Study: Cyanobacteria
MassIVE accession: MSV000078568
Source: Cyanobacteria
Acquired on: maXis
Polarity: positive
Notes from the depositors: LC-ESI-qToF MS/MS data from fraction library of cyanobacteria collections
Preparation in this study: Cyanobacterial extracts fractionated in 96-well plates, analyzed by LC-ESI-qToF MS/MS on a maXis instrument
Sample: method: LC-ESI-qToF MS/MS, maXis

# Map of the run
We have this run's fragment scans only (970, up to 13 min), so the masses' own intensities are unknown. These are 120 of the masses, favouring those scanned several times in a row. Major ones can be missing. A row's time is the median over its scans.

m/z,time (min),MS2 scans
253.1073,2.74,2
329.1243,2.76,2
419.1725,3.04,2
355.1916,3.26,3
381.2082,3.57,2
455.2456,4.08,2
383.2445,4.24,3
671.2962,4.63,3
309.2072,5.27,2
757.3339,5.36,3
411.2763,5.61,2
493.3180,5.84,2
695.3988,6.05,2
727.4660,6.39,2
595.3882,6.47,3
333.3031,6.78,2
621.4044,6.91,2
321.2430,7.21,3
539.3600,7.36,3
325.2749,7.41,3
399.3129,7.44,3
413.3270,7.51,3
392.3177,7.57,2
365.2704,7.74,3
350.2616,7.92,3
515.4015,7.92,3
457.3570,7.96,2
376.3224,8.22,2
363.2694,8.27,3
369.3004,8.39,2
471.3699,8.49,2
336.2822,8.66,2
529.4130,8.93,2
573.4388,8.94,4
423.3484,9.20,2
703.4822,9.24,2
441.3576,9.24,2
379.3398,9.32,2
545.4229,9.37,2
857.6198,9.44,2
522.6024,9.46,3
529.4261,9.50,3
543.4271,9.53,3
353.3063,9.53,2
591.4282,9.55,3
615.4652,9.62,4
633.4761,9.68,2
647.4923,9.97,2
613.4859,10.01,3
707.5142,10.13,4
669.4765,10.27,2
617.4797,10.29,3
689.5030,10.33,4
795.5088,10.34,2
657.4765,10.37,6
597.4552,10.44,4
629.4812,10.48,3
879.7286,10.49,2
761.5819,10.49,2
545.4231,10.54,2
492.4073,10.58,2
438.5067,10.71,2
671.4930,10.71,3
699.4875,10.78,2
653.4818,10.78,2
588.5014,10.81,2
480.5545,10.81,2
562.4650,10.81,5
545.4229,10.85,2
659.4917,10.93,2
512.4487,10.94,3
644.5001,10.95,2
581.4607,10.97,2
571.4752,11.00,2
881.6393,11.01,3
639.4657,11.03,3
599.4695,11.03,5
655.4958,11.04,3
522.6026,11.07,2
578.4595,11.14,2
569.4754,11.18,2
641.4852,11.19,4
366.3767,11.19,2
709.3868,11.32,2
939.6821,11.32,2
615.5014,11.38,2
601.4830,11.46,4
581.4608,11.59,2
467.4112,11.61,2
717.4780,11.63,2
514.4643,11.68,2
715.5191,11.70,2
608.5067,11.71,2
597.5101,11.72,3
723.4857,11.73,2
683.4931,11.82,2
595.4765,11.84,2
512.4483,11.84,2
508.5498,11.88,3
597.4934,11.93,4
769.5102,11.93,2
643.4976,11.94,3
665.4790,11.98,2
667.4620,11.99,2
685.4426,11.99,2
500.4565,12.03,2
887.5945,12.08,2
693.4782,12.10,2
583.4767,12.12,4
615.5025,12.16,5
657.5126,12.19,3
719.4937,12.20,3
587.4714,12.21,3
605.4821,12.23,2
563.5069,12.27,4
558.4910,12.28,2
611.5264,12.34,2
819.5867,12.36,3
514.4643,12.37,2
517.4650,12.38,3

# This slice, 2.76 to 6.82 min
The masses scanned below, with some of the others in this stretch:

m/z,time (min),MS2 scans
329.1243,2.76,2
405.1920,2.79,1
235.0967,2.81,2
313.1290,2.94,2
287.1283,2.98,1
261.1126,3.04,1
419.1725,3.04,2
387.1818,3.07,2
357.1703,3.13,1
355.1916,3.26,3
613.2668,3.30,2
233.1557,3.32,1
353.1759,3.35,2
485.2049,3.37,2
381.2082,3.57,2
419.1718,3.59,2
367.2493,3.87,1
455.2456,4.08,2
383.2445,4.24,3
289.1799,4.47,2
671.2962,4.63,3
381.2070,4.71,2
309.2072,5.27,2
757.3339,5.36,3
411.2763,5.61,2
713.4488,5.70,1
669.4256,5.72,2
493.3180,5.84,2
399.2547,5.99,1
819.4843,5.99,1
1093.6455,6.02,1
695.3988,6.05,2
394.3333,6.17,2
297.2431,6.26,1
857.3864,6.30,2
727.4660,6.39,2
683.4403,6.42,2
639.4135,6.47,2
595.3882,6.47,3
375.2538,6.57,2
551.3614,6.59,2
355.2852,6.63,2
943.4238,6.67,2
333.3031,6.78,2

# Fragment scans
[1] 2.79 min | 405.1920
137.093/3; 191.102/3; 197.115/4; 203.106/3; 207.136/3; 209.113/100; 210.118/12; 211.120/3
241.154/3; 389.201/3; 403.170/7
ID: Tentative composition C22H29O7+. Much of the strong signal is not assigned to this ion.

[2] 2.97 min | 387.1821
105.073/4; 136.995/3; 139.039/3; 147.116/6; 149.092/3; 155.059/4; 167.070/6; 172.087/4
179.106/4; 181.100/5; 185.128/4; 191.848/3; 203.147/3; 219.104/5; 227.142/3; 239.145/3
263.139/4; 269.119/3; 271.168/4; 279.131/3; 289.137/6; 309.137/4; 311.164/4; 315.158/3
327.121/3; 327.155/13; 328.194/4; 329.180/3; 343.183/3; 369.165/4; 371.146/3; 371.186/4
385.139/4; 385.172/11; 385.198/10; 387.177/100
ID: Tentative composition C20H28NaO6+. A better scan would help confirm this. Estimated probability 0.51.
Peak formulas, by exact mass: m/z 139.039 C7H7O3+; m/z 149.092 C8H14NaO+; m/z 167.070 C9H11O3+; m/z 179.106 C11H15O2+; m/z 239.145 C17H19O+; m/z 263.139 C17H20NaO+; m/z 269.119 C17H17O3+; m/z 327.121 C17H20NaO5+ (loss of C3H8O); m/z 327.155 C18H24NaO4+ (loss of C2H4O2); m/z 369.165 C20H26NaO5+ (loss of H2O); m/z 371.146 C19H24NaO6+ (loss of CH4)

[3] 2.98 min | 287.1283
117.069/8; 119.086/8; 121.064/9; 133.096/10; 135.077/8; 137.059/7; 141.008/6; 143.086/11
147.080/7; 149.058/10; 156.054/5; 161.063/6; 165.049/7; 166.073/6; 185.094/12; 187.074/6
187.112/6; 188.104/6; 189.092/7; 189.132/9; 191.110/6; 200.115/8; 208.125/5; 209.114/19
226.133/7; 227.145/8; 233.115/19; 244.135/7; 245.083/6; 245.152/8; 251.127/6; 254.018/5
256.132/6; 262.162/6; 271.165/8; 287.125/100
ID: Tentative composition C17H19O4+.

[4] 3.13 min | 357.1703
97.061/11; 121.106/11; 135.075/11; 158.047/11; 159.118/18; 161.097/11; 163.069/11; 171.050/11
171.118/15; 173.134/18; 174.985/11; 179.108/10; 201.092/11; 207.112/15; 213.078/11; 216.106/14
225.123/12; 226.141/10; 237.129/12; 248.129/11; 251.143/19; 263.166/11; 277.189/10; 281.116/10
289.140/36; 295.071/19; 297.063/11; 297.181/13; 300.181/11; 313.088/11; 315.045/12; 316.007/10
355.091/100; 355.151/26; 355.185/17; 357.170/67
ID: Tentative composition C21H25O5+. Much of the strong signal is not assigned to this ion.

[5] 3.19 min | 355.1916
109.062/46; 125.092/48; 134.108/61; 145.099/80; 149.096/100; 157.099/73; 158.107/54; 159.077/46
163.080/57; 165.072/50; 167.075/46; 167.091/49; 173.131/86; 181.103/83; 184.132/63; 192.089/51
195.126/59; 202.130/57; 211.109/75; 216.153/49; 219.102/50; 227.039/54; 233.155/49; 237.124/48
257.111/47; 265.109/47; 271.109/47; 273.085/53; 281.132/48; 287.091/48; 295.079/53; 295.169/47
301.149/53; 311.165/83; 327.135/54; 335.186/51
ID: Tentative composition C20H28NaO4+. A better scan would help confirm this.

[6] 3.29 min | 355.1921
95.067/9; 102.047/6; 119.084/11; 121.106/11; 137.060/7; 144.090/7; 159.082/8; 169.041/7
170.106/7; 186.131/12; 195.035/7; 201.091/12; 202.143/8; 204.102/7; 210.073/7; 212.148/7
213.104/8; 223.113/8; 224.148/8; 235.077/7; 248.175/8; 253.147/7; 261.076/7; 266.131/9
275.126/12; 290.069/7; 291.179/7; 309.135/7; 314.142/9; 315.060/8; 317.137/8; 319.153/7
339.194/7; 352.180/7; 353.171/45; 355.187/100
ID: Tentative composition C20H28NaO4+. A better scan would help confirm this.

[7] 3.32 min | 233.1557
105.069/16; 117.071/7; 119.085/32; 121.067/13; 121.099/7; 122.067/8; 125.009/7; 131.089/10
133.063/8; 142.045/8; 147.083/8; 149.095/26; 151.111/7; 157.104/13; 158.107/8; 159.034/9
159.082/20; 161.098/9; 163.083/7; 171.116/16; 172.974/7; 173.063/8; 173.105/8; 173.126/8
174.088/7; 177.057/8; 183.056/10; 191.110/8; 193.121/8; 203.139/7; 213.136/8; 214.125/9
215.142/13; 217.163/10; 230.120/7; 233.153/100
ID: Tentative composition C15H21O2+.

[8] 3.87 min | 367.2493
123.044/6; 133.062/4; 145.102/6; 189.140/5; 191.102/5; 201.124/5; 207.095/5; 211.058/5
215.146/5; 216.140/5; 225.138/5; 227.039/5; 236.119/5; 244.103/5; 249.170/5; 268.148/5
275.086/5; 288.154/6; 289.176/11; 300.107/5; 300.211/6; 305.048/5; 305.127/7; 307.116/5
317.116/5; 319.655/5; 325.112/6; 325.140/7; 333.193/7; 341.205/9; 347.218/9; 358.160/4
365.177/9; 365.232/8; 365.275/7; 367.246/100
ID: Tentative composition C21H35O5+. This ion alone may not settle the call.

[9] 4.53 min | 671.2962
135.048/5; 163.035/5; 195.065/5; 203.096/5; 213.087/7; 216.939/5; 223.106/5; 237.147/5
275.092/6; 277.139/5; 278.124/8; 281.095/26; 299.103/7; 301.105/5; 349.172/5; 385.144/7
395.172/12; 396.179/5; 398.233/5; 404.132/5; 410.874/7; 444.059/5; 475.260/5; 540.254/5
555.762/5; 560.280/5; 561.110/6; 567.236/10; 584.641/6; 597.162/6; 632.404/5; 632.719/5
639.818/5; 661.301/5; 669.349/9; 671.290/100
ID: C30H48NaO15+; most likely C30H48O15 as [M+Na]+. No structure assigned. A better scan would help confirm this. Estimated probability 0.73.
Peak formulas, by exact mass: m/z 163.035 C7H8NaO3+; m/z 213.087 C12H14NaO2+; m/z 275.092 C15H15O5+; m/z 277.139 C14H22NaO4+; m/z 385.144 C16H26NaO9+; m/z 567.236 C26H40NaO12+; m/z 671.290 precursor

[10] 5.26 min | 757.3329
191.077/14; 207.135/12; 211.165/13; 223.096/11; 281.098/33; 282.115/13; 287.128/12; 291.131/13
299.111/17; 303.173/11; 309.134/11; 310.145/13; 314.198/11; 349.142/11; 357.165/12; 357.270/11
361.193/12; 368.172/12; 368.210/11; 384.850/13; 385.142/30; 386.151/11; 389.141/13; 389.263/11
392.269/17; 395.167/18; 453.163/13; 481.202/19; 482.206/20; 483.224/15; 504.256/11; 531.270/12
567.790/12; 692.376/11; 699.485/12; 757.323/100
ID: C34H54NaO17+; most likely C34H54O17 as [M+Na]+. No structure assigned. A better scan would help confirm this. Estimated probability 0.80.
Peak formulas, by exact mass: m/z 207.135 C11H20NaO2+; m/z 211.165 C11H24NaO2+; m/z 389.263 C22H38NaO4+; m/z 453.163 C18H29O13+; m/z 757.323 precursor
Ranked candidates for C34H54O17 [M+Na]+: 10% CCOC(=O)CC(C)OC(=O)CC(C)OC(=O)CC(C)OC(=O)CC(C)OC(=O)CC(C)OC(=O)CC(C)OC(=O)CC(C)OC(=O)CC(C)O (in silico); 4% CC(CC(=O)O)OC(=O)CC(C)OC(=O)CC(C)OC(=O)CC(C)OC(=O)CC(C)OC(=O)CC(C)OC(=O)CC(C)OC(=O)CC(O)C(C)C (in silico); 86% none of these

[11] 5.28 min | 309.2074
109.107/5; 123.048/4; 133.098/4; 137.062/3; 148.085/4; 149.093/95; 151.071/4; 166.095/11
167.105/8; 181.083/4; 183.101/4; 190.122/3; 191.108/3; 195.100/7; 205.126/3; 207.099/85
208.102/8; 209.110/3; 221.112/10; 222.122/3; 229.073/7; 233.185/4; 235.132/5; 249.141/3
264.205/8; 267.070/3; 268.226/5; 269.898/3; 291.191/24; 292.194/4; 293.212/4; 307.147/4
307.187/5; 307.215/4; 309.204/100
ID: Tentative composition C16H30NaO4+. Estimated probability 0.68.
Peak formulas, by exact mass: m/z 149.093 C8H14NaO+; m/z 151.071 C7H12NaO2+; m/z 183.101 C10H15O3+; m/z 195.100 C9H16NaO3+; m/z 207.099 C10H16NaO3+; m/z 221.112 C11H18NaO3+ (loss of C5H12O); m/z 235.132 C12H20NaO3+ (loss of C4H10O); m/z 291.191 C16H28NaO3+ (loss of H2O); m/z 309.204 precursor

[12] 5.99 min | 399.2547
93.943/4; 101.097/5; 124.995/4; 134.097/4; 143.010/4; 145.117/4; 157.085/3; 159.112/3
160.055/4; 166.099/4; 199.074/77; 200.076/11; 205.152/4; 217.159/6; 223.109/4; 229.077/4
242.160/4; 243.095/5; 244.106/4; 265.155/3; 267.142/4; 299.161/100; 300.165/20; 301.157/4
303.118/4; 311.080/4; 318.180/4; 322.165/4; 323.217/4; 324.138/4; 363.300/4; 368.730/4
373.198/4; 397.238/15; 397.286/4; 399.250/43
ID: [M+H]+ of C18H39O7P; a weak lead is Tri(butoxyethyl)phosphate, CCCCOCCOP(=O)(OCCOCCCC)OCCOCCCC or something close to it. Estimated probability 0.69.
Peak formulas, by exact mass: m/z 101.097 C6H13O+; m/z 143.010 C2H8O5P+; m/z 217.159 C15H21O+; m/z 299.161 C12H28O6P+; m/z 399.250 precursor
Ranked candidates for C18H39O7P [M+H]+: 46% Tri(butoxyethyl)phosphate, CCCCOCCOP(=O)(OCCOCCCC)OCCOCCCC; 9% tris[1-(2-methylpropoxy)ethyl] phosphate, CC(C)COC(C)OP(=O)(OC(C)OCC(C)C)OC(C)OCC(C)C; 5% tris(1-propoxypropyl) phosphate, CCCOC(CC)OP(=O)(OC(CC)OCCC)OC(CC)OCCC; 40% none of these

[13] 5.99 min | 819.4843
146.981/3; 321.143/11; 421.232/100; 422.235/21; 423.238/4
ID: Comes out with scan 12, and the two masses fit one molecule, C18H39O7P, as [M+H]+ there and [2M+Na]+ here. The ion is then C36H78NaO14P2+.

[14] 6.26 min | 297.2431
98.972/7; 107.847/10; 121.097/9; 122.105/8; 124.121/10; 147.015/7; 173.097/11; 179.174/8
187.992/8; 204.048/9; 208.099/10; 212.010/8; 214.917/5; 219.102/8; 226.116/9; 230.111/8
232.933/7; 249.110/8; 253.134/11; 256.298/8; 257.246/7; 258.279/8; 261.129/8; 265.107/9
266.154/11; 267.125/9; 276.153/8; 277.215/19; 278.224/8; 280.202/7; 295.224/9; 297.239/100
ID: Tentative composition C18H33O3+.

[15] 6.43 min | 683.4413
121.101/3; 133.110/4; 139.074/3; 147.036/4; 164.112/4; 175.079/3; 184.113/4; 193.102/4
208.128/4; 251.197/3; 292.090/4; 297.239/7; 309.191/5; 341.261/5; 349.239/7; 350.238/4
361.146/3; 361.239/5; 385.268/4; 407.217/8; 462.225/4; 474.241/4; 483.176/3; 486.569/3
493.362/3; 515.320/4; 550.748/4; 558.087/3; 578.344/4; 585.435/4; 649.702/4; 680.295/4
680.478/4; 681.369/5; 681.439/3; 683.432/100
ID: Tentative composition C35H64NaO11+. This ion alone may not settle the call.

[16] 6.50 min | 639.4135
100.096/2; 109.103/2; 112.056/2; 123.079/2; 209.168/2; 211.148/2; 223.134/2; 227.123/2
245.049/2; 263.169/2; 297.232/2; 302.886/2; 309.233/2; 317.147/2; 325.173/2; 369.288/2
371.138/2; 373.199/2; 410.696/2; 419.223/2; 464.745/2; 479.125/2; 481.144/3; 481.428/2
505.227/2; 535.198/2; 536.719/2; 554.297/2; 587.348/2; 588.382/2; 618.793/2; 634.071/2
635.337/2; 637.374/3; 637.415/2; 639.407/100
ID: Tentative composition C33H60NaO10+. This ion alone may not settle the call.

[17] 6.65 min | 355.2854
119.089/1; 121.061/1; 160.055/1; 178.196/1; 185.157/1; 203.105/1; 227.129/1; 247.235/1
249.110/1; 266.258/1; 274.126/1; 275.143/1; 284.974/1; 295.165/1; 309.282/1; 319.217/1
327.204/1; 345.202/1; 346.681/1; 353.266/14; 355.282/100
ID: Tentative composition C21H39O4+. A better scan would help confirm this.

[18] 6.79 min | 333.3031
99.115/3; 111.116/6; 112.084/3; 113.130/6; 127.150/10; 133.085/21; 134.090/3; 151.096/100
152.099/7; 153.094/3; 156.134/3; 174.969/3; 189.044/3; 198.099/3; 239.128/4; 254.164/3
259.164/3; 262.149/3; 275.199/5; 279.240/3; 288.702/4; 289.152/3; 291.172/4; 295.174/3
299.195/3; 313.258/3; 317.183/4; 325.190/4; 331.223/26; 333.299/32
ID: [M+H]+ of C19H40O4; a weak lead is 2-[2-(2-tridecoxyethoxy)ethoxy]ethanol, CCCCCCCCCCCCCOCCOCCOCCO or something close to it. Estimated probability 0.68.
Peak formulas, by exact mass: m/z 111.116 C8H15+; m/z 127.150 C9H19+; m/z 151.096 C6H15O4+; m/z 333.299 precursor

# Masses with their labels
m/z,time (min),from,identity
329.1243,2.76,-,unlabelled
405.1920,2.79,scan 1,tentatively C22H29O7+ (the spectrum may be mixed)
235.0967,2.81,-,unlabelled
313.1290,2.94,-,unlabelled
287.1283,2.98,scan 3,tentatively C17H19O4+
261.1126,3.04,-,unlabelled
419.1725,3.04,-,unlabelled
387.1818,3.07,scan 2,tentatively C20H28NaO6+
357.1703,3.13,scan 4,tentatively C21H25O5+ (the spectrum may be mixed)
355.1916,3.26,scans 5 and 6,tentatively C20H28NaO4+
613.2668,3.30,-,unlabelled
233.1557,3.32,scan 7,tentatively C15H21O2+
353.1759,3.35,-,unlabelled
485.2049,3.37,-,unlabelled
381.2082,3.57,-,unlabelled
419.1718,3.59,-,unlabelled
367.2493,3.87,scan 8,tentatively C21H35O5+
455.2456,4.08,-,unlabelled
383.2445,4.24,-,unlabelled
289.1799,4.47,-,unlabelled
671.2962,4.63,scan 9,probably C30H48O15 [M+Na]+
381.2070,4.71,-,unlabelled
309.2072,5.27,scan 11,tentatively C16H30NaO4+
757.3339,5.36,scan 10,probably C34H54O17 [M+Na]+
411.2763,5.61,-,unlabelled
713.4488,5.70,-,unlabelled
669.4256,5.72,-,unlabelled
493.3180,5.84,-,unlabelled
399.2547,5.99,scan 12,"tentatively Tri(butoxyethyl)phosphate or an isomer, C18H39O7P [M+H]+, usually a lab contaminant"
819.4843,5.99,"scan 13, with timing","probably [2M+Na]+ of the molecule that gives 399.2547 (tentatively Tri(butoxyethyl)phosphate or an isomer), usually a lab contaminant"
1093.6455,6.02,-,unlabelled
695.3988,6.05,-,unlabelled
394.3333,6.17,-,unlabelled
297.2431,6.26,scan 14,tentatively C18H33O3+
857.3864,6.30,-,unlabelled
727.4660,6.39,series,"likely a PEG-type polymer or detergent, one of a series with steps of C2H4O"
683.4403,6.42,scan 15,"tentatively C35H64NaO11+, in a PEG-type series, so probably a contaminant"
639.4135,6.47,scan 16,"tentatively C33H60NaO10+, in a PEG-type series, so probably a contaminant"
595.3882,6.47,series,"likely a PEG-type polymer or detergent, one of a series with steps of C2H4O"
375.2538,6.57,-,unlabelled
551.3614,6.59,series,"likely a PEG-type polymer or detergent, one of a series with steps of C2H4O"
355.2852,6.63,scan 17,tentatively C21H39O4+
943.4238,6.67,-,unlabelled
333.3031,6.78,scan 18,"tentatively 2-[2-(2-tridecoxyethoxy)ethoxy]ethanol or an isomer, C19H40O4 [M+H]+, usually a lab contaminant"

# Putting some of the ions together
- At 5.99 min, 2 masses probably come from one molecule, tentatively Tri(butoxyethyl)phosphate or an isomer (C18H39O7P), usually a lab contaminant: 399.2547 [M+H]+ and 819.4843 [2M+Na]+.